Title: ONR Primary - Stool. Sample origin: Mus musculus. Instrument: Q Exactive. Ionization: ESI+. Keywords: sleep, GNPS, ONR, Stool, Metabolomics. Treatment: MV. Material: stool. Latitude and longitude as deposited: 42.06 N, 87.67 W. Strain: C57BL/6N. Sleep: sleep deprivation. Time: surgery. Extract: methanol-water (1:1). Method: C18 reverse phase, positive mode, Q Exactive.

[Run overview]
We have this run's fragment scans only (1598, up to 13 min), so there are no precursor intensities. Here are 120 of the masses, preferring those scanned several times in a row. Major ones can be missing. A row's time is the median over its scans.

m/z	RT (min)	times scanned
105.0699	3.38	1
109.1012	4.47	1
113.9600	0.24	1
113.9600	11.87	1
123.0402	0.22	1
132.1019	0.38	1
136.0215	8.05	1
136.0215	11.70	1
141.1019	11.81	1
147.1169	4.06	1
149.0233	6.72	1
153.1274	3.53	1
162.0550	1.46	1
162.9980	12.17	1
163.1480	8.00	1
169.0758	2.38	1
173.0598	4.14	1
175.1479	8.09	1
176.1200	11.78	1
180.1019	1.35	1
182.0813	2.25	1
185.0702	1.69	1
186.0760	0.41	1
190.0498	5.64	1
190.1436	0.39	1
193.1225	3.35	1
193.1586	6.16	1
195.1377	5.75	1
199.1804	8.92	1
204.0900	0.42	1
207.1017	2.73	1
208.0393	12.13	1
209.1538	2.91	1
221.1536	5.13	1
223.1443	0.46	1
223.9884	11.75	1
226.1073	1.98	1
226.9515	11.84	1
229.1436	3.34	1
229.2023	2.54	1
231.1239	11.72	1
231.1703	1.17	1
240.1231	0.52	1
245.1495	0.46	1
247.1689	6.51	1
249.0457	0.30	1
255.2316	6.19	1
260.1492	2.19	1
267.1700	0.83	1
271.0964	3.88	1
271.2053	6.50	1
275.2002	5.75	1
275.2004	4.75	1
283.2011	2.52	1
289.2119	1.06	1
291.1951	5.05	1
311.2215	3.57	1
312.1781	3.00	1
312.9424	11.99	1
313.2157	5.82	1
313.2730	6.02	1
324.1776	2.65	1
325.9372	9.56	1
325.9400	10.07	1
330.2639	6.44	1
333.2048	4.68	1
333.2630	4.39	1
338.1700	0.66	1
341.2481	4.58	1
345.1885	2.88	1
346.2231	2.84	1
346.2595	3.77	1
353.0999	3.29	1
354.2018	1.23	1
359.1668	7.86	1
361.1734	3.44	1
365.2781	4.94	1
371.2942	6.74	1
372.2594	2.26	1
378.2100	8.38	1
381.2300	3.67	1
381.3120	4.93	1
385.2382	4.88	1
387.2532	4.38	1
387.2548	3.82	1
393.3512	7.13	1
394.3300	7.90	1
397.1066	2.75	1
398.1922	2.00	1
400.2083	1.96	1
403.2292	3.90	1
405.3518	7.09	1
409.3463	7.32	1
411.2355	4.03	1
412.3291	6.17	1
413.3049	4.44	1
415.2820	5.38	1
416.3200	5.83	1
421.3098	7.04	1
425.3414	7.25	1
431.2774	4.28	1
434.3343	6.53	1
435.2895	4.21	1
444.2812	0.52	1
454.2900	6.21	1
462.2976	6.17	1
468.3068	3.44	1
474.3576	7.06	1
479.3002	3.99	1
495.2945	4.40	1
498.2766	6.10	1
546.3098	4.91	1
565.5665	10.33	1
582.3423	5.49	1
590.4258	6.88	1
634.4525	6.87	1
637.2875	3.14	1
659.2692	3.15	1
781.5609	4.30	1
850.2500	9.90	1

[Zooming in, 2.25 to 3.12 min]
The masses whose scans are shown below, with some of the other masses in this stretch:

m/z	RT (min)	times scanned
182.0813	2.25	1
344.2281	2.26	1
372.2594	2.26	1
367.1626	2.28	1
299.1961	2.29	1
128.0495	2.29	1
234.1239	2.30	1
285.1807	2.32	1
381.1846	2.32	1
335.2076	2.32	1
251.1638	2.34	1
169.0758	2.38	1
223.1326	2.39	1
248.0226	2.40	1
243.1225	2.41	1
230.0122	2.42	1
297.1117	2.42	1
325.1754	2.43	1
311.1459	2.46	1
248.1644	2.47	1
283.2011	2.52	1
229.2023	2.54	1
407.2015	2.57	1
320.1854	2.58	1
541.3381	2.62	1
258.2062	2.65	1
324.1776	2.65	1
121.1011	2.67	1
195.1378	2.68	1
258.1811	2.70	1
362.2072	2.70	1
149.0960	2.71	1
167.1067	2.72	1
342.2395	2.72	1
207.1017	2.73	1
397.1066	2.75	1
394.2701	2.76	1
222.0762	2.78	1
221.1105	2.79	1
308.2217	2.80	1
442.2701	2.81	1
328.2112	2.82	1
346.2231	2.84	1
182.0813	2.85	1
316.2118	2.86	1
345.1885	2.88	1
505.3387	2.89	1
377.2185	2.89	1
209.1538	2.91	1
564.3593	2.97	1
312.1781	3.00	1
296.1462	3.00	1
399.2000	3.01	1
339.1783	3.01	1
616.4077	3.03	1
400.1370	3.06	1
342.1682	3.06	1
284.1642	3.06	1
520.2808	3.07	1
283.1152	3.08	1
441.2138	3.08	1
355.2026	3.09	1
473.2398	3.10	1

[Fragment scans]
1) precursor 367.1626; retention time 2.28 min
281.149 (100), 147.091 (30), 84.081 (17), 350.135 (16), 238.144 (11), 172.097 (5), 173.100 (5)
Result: Tentative composition C16H23N4O6+. This scan alone may not settle the call.
Peak formulas, by exact mass: 84.081: C5H10N+; 147.091: C9H11N2+; 172.097: C8H14NO3+; 238.144: C13H20NO3+; 281.149: C14H21N2O4+ (loss of C2H2N2O2); 350.135: C16H20N3O6+ (loss of NH3)

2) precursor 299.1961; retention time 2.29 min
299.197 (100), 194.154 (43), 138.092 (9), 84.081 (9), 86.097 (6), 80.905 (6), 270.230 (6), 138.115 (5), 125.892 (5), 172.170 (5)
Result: Tentative composition C15H27N2O4+.
Peak formulas, by exact mass: 84.081: C5H10N+; 86.097: C5H12N+; 138.092: C8H12NO+; 172.170: C10H22NO+; 194.154: C12H20NO+; 299.197: precursor

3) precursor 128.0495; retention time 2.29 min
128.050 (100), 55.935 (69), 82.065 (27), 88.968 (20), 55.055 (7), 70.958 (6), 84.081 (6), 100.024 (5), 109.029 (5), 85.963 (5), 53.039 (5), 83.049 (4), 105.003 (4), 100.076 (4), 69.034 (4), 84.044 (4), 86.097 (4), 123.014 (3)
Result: The ion is C9H6N+. This ion alone may not settle the call.

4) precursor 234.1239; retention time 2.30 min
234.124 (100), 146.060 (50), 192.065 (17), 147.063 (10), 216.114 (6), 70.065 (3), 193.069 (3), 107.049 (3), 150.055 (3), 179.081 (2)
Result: Tentative composition C12H16N3O2+. This scan alone may not settle the call.
Peak formulas, by exact mass: 70.065: C4H8N+; 107.049: C7H7O+; 146.060: C9H8NO+ (loss of C3H8N2O); 150.055: C8H8NO2+ (loss of C4H8N2); 179.081: C9H11N2O2+ (loss of C3H5N); 216.114: C12H14N3O+ (loss of H2O); 234.124: precursor

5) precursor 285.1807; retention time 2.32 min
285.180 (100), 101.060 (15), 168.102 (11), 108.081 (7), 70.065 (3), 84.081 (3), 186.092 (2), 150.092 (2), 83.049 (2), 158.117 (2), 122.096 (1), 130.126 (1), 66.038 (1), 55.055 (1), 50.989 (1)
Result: Tentative composition C14H25N2O4+.
Candidates for C14H24N2O4 [M+H]+, with the chance of each: O=C(O)CCCCN=CCCC=NCCCCC(=O)O (in silico) 13%; none of these 87%
Peak formulas, by exact mass: 55.055: C4H7+; 70.065: C4H8N+; 83.049: C5H7O+; 84.081: C5H10N+; 101.060: C5H9O2+; 108.081: C7H10N+; 122.096: C8H12N+; 150.092: C9H12NO+; 158.117: C8H16NO2+; 168.102: C9H14NO2+; 186.092: C12H12NO+; 285.180: precursor

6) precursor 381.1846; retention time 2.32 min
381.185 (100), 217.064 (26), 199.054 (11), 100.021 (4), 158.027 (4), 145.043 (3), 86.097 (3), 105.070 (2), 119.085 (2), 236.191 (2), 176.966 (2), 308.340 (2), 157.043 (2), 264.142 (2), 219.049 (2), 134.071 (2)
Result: Small ions: 134.071 C7H8N3+, 105.070 C8H9+, 86.097 C5H12N+. Tentative formulas, best first: C19H29N2O4S+ 0.11. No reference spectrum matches.

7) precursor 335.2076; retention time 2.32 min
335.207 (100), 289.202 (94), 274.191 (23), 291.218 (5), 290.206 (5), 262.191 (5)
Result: Precursor loses CH2O2 to 289.202. Tentative formulas, best first: C17H27N4O3+ 0.84; C16H31O7+ 0.16. The first would be C17H26N4O3 as [M+H]+. Assuming C17H27N4O3+: fragments: 291.218 C16H27N4O+, 289.202 C16H25N4O+, 274.191 C16H24N3O+, 262.191 C15H24N3O+. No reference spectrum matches.

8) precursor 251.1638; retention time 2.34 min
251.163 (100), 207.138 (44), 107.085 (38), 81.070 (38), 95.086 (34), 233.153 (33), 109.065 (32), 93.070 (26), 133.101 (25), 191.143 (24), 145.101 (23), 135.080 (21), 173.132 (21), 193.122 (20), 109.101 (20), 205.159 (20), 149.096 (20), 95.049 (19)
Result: Precursor loses H2O to 233.153, CH2O2 to 205.159, C2H4O2 to 191.143. Small ions: 173.132 C13H17+, 149.096 C10H13O+, 145.101 C11H13+, 135.080 C9H11O+, 133.101 C10H13+, 109.101 C8H13+, 109.065 C7H9O+, 107.085 C8H11+, 95.086 C7H11+, 95.049 C6H7O+, 93.070 C7H9+, 81.070 C6H9+. No confident formula. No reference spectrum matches.

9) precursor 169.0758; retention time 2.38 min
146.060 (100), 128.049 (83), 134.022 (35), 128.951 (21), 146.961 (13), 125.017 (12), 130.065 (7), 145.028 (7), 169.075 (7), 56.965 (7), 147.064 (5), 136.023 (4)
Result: Reads as calcium adduct ion (CaC5H13N4+).

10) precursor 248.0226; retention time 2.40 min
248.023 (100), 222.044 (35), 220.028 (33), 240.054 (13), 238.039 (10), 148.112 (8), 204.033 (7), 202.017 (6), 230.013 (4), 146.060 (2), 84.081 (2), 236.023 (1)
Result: Reads as calcium adduct ion (CaC10H10NO4+).

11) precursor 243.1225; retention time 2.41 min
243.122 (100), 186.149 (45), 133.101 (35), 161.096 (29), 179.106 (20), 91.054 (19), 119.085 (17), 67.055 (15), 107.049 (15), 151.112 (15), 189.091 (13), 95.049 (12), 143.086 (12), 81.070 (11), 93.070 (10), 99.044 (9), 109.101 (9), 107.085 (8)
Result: The ion is C12H19O5+.
Peak formulas, by exact mass: 67.055: C5H7+; 81.070: C6H9+; 91.054: C7H7+; 93.070: C7H9+; 95.049: C6H7O+; 99.044: C5H7O2+; 107.049: C7H7O+; 107.085: C8H11+; 109.101: C8H13+; 119.085: C9H11+; 133.101: C10H13+; 143.086: C11H11+; 151.112: C10H15O+ (loss of C2H4O4); 161.096: C11H13O+; 179.106: C11H15O2+ (loss of CH2O2 + H2O); 189.091: C12H13O2+ (loss of 3 H2O); 243.122: precursor

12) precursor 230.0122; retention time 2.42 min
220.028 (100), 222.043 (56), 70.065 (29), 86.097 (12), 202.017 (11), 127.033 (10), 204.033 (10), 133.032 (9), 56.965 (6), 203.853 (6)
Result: Precursor loses CO to 202.017. No confident formula. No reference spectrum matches.

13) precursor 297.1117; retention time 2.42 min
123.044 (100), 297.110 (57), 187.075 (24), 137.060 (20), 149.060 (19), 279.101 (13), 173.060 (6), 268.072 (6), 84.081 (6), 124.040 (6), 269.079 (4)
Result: C18H17O4+; most likely C18H16O4 as [M+H]+. No structure assigned.
Candidates for C18H16O4 [M+H]+, with the chance of each: 5,6,6a,7-tetrahydrobenzo[a]anthracene-3,4,9,10-tetrol, Oc1cc2c(cc1O)CC1CCc3c(ccc(O)c3O)C1=C2 40%; 5,6,11,12-tetrahydrotetracene-1,4,7,10-tetrol, Oc1ccc(O)c2c1CC1=C(C2)Cc2c(O)ccc(O)c2C1 5%; none of these 55%
Peak formulas, by exact mass: 123.044: C7H7O2+; 137.060: C8H9O2+; 149.060: C9H9O2+; 173.060: C11H9O2+; 187.075: C12H11O2+; 279.101: C18H15O3+ (loss of H2O); 297.110: precursor

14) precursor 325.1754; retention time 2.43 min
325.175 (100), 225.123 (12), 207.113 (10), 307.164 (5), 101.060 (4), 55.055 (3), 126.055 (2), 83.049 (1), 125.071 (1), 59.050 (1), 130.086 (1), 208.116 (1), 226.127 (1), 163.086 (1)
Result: Tentative composition C16H25N2O5+. This scan alone may not settle the call.
Peak formulas, by exact mass: 55.055: C4H7+; 59.050: C3H7O+; 83.049: C5H7O+; 101.060: C5H9O2+; 125.071: C6H9N2O+; 126.055: C6H8NO2+; 130.086: C6H12NO2+; 163.086: C9H11N2O+; 207.113: C11H15N2O2+; 225.123: C11H17N2O3+; 307.164: C16H23N2O4+ (loss of H2O); 325.175: precursor

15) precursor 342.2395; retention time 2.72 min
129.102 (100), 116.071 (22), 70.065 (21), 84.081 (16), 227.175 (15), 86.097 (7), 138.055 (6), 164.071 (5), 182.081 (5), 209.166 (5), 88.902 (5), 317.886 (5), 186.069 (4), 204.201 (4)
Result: C17H32N3O4+; most likely C17H31N3O4 as [M+H]+. No structure assigned.
Candidates for C17H31N3O4 [M+H]+, with the chance of each: Ile-Ile-Pro, CCC(C)C(N)C(=O)NC(C(=O)N1CCCC1C(=O)O)C(C)CC 9%; Ile-Leu-Pro, CCC(C)C(N)C(=O)NC(CC(C)C)C(=O)N1CCCC1C(=O)O 5%; Leu-Ile-Pro, CCC(C)C(NC(=O)C(N)CC(C)C)C(=O)N1CCCC1C(=O)O 5%; Leu-Leu-Pro, CC(C)CC(N)C(=O)NC(CC(C)C)C(=O)N1CCCC1C(=O)O 4%; none of these 77%
Peak formulas, by exact mass: 70.065: C4H8N+; 84.081: C5H10N+; 86.097: C5H12N+; 116.071: C5H10NO2+; 129.102: C6H13N2O+; 138.055: C7H8NO2+; 164.071: C9H10NO2+; 182.081: C9H12NO3+; 209.166: C12H21N2O+; 227.175: C12H23N2O2+

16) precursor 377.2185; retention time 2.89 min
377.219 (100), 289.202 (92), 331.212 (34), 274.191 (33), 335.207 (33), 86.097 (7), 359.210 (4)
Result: Level 4: C19H28N4O4 | [M+H]+.
Peak formulas, by exact mass: 86.097: C5H12N+; 274.191: C16H24N3O+; 289.202: C16H25N4O+ (loss of C3H4O3); 331.212: C18H27N4O2+ (loss of CH2O2); 335.207: C17H27N4O3+ (loss of C2H2O); 377.219: precursor

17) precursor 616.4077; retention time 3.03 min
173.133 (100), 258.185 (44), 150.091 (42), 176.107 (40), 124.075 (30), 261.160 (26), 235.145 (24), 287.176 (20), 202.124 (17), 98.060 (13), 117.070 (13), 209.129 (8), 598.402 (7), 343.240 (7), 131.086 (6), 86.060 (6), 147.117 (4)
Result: Small ions: 173.133 C13H17+, 150.091 C9H12NO+, 131.086 C10H11+, 124.075 C7H10NO+, 117.070 C9H9+, 98.060 C5H8NO+, 86.060 C4H8NO+. No confident formula. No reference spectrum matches.

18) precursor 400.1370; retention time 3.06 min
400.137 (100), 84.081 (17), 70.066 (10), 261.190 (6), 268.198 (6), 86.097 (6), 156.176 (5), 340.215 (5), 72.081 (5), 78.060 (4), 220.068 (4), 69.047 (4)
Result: Tentative composition C21H22NO7+. This scan alone may not settle the call.
Peak formulas, by exact mass: 70.066: C4H8N+; 72.081: C4H10N+; 84.081: C5H10N+; 86.097: C5H12N+; 400.137: precursor

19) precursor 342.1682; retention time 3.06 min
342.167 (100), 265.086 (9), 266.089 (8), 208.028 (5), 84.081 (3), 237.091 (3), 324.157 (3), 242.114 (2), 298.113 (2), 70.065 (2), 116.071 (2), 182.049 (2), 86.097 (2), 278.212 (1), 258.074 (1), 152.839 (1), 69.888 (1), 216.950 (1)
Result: Tentative composition C18H25NNaO4+. This scan alone may not settle the call.

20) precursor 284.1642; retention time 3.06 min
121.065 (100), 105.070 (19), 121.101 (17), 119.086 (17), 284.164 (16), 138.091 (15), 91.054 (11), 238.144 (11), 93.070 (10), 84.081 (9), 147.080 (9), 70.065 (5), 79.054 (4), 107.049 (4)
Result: [M+H]+ of C18H21NO2. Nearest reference: FA 10:4 amide of tyramine; the fit is partial. Belongs to N-acyl amide.
Peak formulas, by exact mass: 70.065: C4H8N+; 79.054: C6H7+; 84.081: C5H10N+; 91.054: C7H7+; 93.070: C7H9+; 105.070: C8H9+; 119.086: C9H11+; 121.065: C8H9O+; 121.101: C9H13+; 138.091: C8H12NO+; 147.080: C10H11O+; 284.164: precursor

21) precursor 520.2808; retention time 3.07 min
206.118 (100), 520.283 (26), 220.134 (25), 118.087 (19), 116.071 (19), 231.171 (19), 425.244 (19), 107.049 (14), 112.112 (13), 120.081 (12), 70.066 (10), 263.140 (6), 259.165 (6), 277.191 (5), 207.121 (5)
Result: Tentative composition C30H38N3O5+. This scan alone may not settle the call.
Peak formulas, by exact mass: 70.066: C4H8N+; 107.049: C7H7O+; 112.112: C7H14N+; 116.071: C5H10NO2+; 118.087: C5H12NO2+; 120.081: C8H10N+; 206.118: C12H16NO2+; 220.134: C13H18NO2+; 231.171: C11H23N2O3+; 259.165: C12H23N2O4+; 263.140: C14H19N2O3+; 277.191: C16H25N2O2+; 425.244: C25H33N2O4+ (loss of C5H5NO); 520.283: precursor

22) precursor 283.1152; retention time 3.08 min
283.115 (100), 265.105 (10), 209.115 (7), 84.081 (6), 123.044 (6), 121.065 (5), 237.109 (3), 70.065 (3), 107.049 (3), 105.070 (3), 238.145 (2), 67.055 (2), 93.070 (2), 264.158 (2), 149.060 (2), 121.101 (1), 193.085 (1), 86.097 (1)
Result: Precursor loses H2O to 265.105, CH2O2 to 237.109, C2H2O3 to 209.115. Small ions: 121.101 C9H13+, 121.065 C8H9O+, 107.049 C7H7O+, 105.070 C8H9+, 93.070 C7H9+, 86.097 C5H12N+, 84.081 C5H10N+, 70.065 C4H8N+, 67.055 C5H7+. Often a marker: 84.081 (lysine or pipecolate immonium), 70.065 (proline immonium); isomers are possible. No confident formula. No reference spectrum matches.

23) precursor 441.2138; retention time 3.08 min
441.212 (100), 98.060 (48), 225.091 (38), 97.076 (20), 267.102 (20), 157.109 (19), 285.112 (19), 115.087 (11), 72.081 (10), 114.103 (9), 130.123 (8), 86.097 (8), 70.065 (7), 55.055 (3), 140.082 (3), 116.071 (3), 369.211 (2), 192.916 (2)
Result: C23H29N4O5+; most likely C23H28N4O5 as [M+H]+. No structure assigned.
Candidates for C23H28N4O5 [M+H]+, with the chance of each: N=C(N)NCCCCNC(=O)C1c2cc(CCC(=O)O)ccc2OC1c1ccc(O)cc1 (in silico) 13%; N=C(N)NCCCCNC(=O)C1C(c2ccc(O)cc2)C(C(=O)O)C1c1ccc(O)cc1 (in silico) 3%; none of these 84%
Peak formulas, by exact mass: 55.055: C4H7+; 70.065: C4H8N+; 72.081: C4H10N+; 86.097: C5H12N+; 97.076: C5H9N2+; 98.060: C5H8NO+; 114.103: C5H12N3+; 115.087: C5H11N2O+; 116.071: C5H10NO2+; 130.123: C7H16NO+; 140.082: C6H10N3O+; 157.109: C6H13N4O+; 225.091: C15H13O2+; 267.102: C17H15O3+; 285.112: C17H17O4+; 441.212: precursor

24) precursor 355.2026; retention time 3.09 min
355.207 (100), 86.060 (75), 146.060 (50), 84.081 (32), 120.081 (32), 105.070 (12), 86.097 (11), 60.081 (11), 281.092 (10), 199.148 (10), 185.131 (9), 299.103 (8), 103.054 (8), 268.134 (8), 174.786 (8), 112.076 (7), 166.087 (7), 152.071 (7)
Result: Small ions: 152.071 C8H10NO2+, 120.081 C8H10N+, 112.076 C6H10NO+, 105.070 C8H9+, 103.054 C8H7+, 86.097 C5H12N+, 86.060 C4H8NO+, 84.081 C5H10N+, 60.081 C3H10N+. Often a marker: 120.081 (phenylalanine immonium), 84.081 (lysine or pipecolate immonium); isomers are possible. Tentative formulas, best first: C21H27N2O3+ 0.11. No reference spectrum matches.

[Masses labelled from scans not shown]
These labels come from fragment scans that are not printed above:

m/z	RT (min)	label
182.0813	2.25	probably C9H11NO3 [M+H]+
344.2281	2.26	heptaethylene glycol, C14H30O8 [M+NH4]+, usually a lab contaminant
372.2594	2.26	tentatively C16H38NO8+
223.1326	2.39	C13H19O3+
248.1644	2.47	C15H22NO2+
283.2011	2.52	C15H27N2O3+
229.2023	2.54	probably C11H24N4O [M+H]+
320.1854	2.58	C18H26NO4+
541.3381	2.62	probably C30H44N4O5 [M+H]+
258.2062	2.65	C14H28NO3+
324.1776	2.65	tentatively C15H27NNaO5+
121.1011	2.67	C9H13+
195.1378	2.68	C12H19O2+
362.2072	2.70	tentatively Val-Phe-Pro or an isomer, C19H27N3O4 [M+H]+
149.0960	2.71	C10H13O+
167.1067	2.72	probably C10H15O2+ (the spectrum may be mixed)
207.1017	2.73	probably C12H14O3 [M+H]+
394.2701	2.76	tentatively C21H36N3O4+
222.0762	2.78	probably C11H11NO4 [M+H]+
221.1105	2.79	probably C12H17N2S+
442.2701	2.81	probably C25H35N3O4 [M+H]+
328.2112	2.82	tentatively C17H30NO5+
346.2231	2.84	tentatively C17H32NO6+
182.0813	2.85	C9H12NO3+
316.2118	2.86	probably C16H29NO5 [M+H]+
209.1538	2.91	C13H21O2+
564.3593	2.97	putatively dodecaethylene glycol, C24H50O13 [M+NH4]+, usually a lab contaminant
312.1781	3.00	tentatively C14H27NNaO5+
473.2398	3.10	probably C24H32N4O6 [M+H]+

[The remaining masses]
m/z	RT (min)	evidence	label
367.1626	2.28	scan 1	tentatively C16H23N4O6+
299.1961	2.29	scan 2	tentatively C15H27N2O4+
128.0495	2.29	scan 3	probably C9H6N+
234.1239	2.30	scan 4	tentatively C12H16N3O2+
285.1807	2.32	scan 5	tentatively C14H25N2O4+
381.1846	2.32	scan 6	unassigned
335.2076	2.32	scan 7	unassigned
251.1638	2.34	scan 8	unassigned
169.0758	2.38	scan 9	probably a calcium adduct ion
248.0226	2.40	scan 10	probably a calcium adduct ion
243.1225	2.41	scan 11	C12H19O5+
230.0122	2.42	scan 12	unassigned
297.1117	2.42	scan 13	probably C18H16O4 [M+H]+
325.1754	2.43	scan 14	tentatively C16H25N2O5+
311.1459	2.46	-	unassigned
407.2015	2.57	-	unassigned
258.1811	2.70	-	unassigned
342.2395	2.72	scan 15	probably C17H31N3O4 [M+H]+
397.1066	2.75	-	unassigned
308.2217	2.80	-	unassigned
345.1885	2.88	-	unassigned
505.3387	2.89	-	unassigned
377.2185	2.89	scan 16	probably C19H28N4O4 [M+H]+
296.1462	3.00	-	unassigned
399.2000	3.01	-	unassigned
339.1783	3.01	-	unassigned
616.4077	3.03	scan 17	unassigned
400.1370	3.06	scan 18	tentatively C21H22NO7+
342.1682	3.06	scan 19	tentatively C18H25NNaO4+
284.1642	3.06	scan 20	tentatively FA 10:4 amide of tyramine or an isomer, C18H21NO2 [M+H]+
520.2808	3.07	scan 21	tentatively C30H38N3O5+
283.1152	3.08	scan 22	unassigned
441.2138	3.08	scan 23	probably C23H28N4O5 [M+H]+
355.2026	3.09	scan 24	unassigned